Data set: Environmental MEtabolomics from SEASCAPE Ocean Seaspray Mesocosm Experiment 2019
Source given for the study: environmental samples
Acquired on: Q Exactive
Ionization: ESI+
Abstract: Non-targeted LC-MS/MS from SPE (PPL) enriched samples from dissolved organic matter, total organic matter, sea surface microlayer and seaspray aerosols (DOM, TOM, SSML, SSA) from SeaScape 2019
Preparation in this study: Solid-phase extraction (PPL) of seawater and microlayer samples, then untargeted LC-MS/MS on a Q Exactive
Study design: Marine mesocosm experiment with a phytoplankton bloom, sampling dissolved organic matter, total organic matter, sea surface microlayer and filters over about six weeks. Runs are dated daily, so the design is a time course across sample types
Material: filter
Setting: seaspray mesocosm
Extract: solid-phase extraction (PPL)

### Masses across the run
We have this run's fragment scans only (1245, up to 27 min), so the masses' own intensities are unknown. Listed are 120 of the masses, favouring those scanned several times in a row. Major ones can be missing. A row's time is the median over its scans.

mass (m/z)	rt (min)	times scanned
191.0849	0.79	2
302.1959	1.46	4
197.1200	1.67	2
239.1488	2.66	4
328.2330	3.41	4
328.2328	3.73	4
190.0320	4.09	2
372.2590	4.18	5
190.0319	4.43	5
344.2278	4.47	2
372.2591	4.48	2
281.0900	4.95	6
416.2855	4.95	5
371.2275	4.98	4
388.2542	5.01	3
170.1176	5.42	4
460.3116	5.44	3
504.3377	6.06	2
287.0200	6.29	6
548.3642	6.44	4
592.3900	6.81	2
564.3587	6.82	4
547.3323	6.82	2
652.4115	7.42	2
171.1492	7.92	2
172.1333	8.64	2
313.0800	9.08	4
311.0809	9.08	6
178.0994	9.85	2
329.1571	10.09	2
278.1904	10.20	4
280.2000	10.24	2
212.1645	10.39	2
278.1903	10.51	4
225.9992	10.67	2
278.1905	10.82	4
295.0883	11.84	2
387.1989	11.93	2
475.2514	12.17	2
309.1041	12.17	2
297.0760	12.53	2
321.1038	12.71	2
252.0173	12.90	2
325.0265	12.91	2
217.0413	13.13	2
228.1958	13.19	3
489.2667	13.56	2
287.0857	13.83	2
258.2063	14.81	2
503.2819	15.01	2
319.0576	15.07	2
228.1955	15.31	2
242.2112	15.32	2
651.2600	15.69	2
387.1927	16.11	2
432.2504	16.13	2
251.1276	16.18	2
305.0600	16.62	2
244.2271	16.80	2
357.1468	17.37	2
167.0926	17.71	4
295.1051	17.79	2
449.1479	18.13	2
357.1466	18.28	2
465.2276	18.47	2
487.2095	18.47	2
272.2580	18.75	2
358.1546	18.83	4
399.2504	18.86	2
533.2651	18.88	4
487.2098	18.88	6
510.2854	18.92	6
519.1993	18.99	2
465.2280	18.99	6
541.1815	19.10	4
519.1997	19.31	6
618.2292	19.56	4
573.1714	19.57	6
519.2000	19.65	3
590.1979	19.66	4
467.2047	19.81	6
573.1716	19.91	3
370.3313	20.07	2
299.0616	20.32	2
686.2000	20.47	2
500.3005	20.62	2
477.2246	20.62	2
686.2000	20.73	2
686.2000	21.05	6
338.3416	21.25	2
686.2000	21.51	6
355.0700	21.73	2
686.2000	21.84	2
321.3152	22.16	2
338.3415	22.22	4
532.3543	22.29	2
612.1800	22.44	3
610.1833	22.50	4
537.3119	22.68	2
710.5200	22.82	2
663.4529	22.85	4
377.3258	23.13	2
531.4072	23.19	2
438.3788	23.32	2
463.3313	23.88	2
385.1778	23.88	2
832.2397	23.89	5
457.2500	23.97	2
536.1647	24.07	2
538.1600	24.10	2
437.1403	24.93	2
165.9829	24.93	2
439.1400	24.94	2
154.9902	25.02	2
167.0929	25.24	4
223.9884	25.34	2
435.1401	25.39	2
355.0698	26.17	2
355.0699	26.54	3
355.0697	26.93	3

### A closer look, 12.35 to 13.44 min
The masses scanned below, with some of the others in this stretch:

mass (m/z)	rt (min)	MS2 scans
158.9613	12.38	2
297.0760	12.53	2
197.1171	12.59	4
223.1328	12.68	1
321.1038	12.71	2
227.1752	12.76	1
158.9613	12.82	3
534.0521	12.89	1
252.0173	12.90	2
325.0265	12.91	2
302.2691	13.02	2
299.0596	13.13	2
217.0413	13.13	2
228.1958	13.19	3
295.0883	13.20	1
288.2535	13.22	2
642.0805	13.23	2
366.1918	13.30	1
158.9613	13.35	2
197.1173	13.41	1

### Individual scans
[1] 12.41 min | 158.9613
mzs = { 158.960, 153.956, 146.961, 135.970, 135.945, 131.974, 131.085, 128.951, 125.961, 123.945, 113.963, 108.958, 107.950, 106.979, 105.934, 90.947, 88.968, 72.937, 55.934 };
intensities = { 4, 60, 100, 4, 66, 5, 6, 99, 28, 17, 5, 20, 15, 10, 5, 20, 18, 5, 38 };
Likely salt cluster ion. (p = 0.80)

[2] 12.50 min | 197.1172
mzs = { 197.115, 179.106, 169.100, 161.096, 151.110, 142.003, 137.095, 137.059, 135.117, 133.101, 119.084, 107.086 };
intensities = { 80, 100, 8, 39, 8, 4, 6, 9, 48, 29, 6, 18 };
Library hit: Loliolide; C11H16O3; [M+H]+; C1C(O)CC(C)(C)C2=CC(=O)OC12C.
Annotated peaks:
107.086 = C8H11+
119.084 = C9H11+
133.101 = C10H13+
135.117 = C10H15+
137.059 = C8H9O2+
137.095 = C9H13O+
161.096 = C11H13O+
179.106 = C11H15O2+
197.115 = precursor

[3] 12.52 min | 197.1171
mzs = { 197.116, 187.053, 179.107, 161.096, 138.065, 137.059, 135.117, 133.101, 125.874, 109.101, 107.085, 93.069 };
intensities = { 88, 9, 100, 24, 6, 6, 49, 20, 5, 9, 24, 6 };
Neutral formula C11H16O3 ([M+H]+); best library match Loliolide, SMILES CC1(C)CC(O)CC2(C)OC(=O)C=C12. A positional isomer or stereoisomer could give the same spectrum.
Annotated peaks:
93.069 = C7H9+
107.085 = C8H11+
109.101 = C8H13+
133.101 = C10H13+
135.117 = C10H15+
137.059 = C8H9O2+
161.096 = C11H13O+
179.107 = C11H15O2+
197.116 = precursor

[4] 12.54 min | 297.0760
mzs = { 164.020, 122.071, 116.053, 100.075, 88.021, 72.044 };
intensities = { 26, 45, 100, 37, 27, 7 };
Fragments with one fitting formula: 122.071 C6H8N3+, 100.075 C5H10NO+.

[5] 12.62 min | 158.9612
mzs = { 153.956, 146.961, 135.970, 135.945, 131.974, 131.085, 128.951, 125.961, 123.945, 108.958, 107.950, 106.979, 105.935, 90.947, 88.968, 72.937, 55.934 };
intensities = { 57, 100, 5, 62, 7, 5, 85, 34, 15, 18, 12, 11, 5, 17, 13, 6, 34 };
Likely inorganic or metal-containing ion. (p = 0.80)

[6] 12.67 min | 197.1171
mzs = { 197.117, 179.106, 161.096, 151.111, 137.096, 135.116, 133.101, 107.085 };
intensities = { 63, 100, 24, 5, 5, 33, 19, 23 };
Level 2: Loliolide | C11H16O3 | [M+H]+ | OC1CC(C)(C)C2=CC(=O)OC2(C)C1.
Annotated peaks:
107.085 = C8H11+
133.101 = C10H13+
135.116 = C10H15+
137.096 = C9H13O+
151.111 = C10H15O+
161.096 = C11H13O+
179.106 = C11H15O2+
197.117 = precursor

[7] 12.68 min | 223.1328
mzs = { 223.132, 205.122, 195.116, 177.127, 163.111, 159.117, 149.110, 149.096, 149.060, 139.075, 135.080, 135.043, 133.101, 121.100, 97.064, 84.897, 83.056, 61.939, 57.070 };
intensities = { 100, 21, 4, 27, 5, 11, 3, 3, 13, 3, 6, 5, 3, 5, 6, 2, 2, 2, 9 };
C13H19O3+; most likely C13H18O3 as [M+H]+. No structure assigned. (p = 0.82).
Annotated peaks:
57.070 = C4H9+
97.064 = C6H9O+
121.100 = C9H13+
133.101 = C10H13+
135.080 = C9H11O+
139.075 = C8H11O2+
149.060 = C9H9O2+
149.096 = C10H13O+
159.117 = C12H15+
163.111 = C11H15O+
177.127 = C12H17O+
205.122 = C13H17O2+
223.132 = precursor

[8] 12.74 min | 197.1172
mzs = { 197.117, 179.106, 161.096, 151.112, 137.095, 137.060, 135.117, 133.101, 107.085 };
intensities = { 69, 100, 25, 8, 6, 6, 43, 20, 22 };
Loliolide, C11H16O3, [M+H]+, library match (level 2). SMILES C12=CC(=O)OC1(C)CC(O)CC2(C)C.
Annotated peaks:
107.085 = C8H11+
133.101 = C10H13+
135.117 = C10H15+
137.060 = C8H9O2+
137.095 = C9H13O+
151.112 = C10H15O+
161.096 = C11H13O+
179.106 = C11H15O2+
197.117 = precursor

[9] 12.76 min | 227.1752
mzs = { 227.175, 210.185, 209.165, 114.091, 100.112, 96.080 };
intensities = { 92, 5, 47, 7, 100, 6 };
C12H23N2O2+; most likely C12H22N2O2 as [M+H]+. No structure assigned. (p = 0.81).
Annotated peaks:
96.080 = C6H10N+
100.112 = C6H14N+
114.091 = C6H12NO+
209.165 = C12H21N2O+
227.175 = precursor
Chance of each structure for C12H22N2O2 [M+H]+:
1,8-diazacyclotetradecane-2,7-dione, O=C1CCCCC(=O)NCCCCCCN1 0.36
something else 0.64

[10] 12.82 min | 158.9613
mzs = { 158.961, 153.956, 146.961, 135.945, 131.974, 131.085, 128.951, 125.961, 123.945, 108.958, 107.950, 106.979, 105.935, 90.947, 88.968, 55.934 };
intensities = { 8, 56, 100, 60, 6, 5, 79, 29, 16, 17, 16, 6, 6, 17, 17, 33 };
Likely salt cluster ion. (p = 0.80)

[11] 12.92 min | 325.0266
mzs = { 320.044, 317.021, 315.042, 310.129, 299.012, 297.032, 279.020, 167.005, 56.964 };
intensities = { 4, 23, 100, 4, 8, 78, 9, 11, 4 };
Reads as calcium adduct ion (CaC9H17O8S+). (p = 0.63)

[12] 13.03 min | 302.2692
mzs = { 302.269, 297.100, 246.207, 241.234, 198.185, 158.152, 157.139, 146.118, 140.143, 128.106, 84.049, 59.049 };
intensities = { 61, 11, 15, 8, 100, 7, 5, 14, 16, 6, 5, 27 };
Neutral losses: C4H8 to 246.207. Candidate ion formulas, none certain: C17H36NO3+ 0.64. Top candidate: [M+H]+ of C17H35NO3. Assuming C17H36NO3+: assigned product ions: 246.207 C13H28NO3+, 198.185 C12H24NO+, 146.118 C7H16NO2+, 140.143 C9H18N+, 128.106 C7H14NO+, 59.049 C3H7O+.

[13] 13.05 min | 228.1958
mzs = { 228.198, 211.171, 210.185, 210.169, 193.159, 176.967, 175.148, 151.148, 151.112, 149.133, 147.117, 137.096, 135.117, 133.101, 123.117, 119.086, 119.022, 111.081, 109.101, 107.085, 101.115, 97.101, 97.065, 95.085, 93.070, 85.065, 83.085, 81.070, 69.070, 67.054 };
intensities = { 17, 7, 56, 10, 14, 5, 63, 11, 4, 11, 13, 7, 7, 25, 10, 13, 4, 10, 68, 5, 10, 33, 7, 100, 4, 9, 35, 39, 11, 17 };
Ion formula C13H26NO2+; adduct and structure open. (p = 1.00).
Annotated peaks:
67.054 = C5H7+
69.070 = C5H9+
81.070 = C6H9+
83.085 = C6H11+
85.065 = C5H9O+
93.070 = C7H9+
95.085 = C7H11+
97.065 = C6H9O+
97.101 = C7H13+
107.085 = C8H11+
109.101 = C8H13+
111.081 = C7H11O+
119.086 = C9H11+
123.117 = C9H15+
133.101 = C10H13+
135.117 = C10H15+
147.117 = C11H15+
149.133 = C11H17+
151.112 = C10H15O+
151.148 = C11H19+
175.148 = C13H19+
193.159 = C13H21O+
210.185 = C13H24NO+
228.198 = precursor

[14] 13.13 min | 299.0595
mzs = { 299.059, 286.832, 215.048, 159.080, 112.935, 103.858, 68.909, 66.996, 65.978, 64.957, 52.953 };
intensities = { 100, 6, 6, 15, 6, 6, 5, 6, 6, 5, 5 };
Likely inorganic or metal-containing ion. (p = 0.65)

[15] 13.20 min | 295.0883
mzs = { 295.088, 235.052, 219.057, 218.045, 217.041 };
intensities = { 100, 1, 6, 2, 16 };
C18H16O2P+; most likely C18H15O2P as [M+H]+. No structure assigned. (p = 0.96).
Annotated peaks:
217.041 = C12H10O2P+
219.057 = C12H12O2P+
295.088 = precursor

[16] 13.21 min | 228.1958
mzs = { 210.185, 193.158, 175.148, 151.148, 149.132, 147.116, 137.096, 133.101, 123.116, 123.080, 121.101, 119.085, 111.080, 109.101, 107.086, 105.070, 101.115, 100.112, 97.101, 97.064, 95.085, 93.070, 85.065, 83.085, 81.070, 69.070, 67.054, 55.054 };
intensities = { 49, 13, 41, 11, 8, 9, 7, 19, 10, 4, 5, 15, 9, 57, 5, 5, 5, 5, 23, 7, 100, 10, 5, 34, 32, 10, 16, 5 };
Ion formula C13H26NO2+; adduct and structure open. (p = 1.00).
Annotated peaks:
55.054 = C4H7+
67.054 = C5H7+
69.070 = C5H9+
81.070 = C6H9+
83.085 = C6H11+
85.065 = C5H9O+
93.070 = C7H9+
95.085 = C7H11+
97.064 = C6H9O+
97.101 = C7H13+
100.112 = C6H14N+
105.070 = C8H9+
107.086 = C8H11+
109.101 = C8H13+
111.080 = C7H11O+
119.085 = C9H11+
121.101 = C9H13+
123.080 = C8H11O+
123.116 = C9H15+
133.101 = C10H13+
147.116 = C11H15+
149.132 = C11H17+
151.148 = C11H19+
175.148 = C13H19+
193.158 = C13H21O+
210.185 = C13H24NO+

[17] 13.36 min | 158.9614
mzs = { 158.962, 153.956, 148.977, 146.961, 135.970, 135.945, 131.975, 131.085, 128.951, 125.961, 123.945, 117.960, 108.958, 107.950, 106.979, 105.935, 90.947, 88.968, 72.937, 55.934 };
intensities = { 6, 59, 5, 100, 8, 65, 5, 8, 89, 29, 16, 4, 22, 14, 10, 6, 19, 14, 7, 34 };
Likely salt cluster ion. (p = 0.80)

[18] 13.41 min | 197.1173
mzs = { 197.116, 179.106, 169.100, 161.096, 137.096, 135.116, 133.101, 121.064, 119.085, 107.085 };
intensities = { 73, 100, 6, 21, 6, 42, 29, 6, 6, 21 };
Level 2: Loliolide | C11H16O3 | [M+H]+ | C12(C)CC(O)CC(C)(C)C1=CC(=O)O2.
Annotated peaks:
107.085 = C8H11+
119.085 = C9H11+
121.064 = C8H9O+
133.101 = C10H13+
135.116 = C10H15+
137.096 = C9H13O+
161.096 = C11H13O+
179.106 = C11H15O2+
197.116 = precursor

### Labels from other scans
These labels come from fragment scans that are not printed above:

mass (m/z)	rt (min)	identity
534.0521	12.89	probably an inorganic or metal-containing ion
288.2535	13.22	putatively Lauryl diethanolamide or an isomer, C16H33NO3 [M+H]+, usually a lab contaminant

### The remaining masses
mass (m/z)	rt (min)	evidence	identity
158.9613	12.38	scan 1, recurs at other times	probably a salt cluster ion (perhaps background, or a peak's tail)
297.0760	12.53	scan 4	not assigned
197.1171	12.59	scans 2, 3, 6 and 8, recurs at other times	putatively Loliolide, C11H16O3 [M+H]+ (perhaps background, or a peak's tail)
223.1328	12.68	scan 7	probably C13H18O3 [M+H]+
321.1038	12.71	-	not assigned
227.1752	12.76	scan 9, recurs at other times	probably C12H22N2O2 [M+H]+ (perhaps background, or a peak's tail)
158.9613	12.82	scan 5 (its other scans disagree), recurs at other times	probably an inorganic or metal-containing ion (perhaps background, or a peak's tail)
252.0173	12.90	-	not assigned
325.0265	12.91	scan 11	probably a calcium adduct ion
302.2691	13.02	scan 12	not assigned
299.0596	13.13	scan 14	probably an inorganic or metal-containing ion
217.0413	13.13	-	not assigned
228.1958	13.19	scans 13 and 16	C13H26NO2+
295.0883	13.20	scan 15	probably C18H15O2P [M+H]+
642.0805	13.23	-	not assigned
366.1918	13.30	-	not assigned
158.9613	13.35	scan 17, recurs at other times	probably a salt cluster ion (perhaps background, or a peak's tail)
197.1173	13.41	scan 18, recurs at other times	putatively Loliolide, C11H16O3 [M+H]+ (perhaps background, or a peak's tail)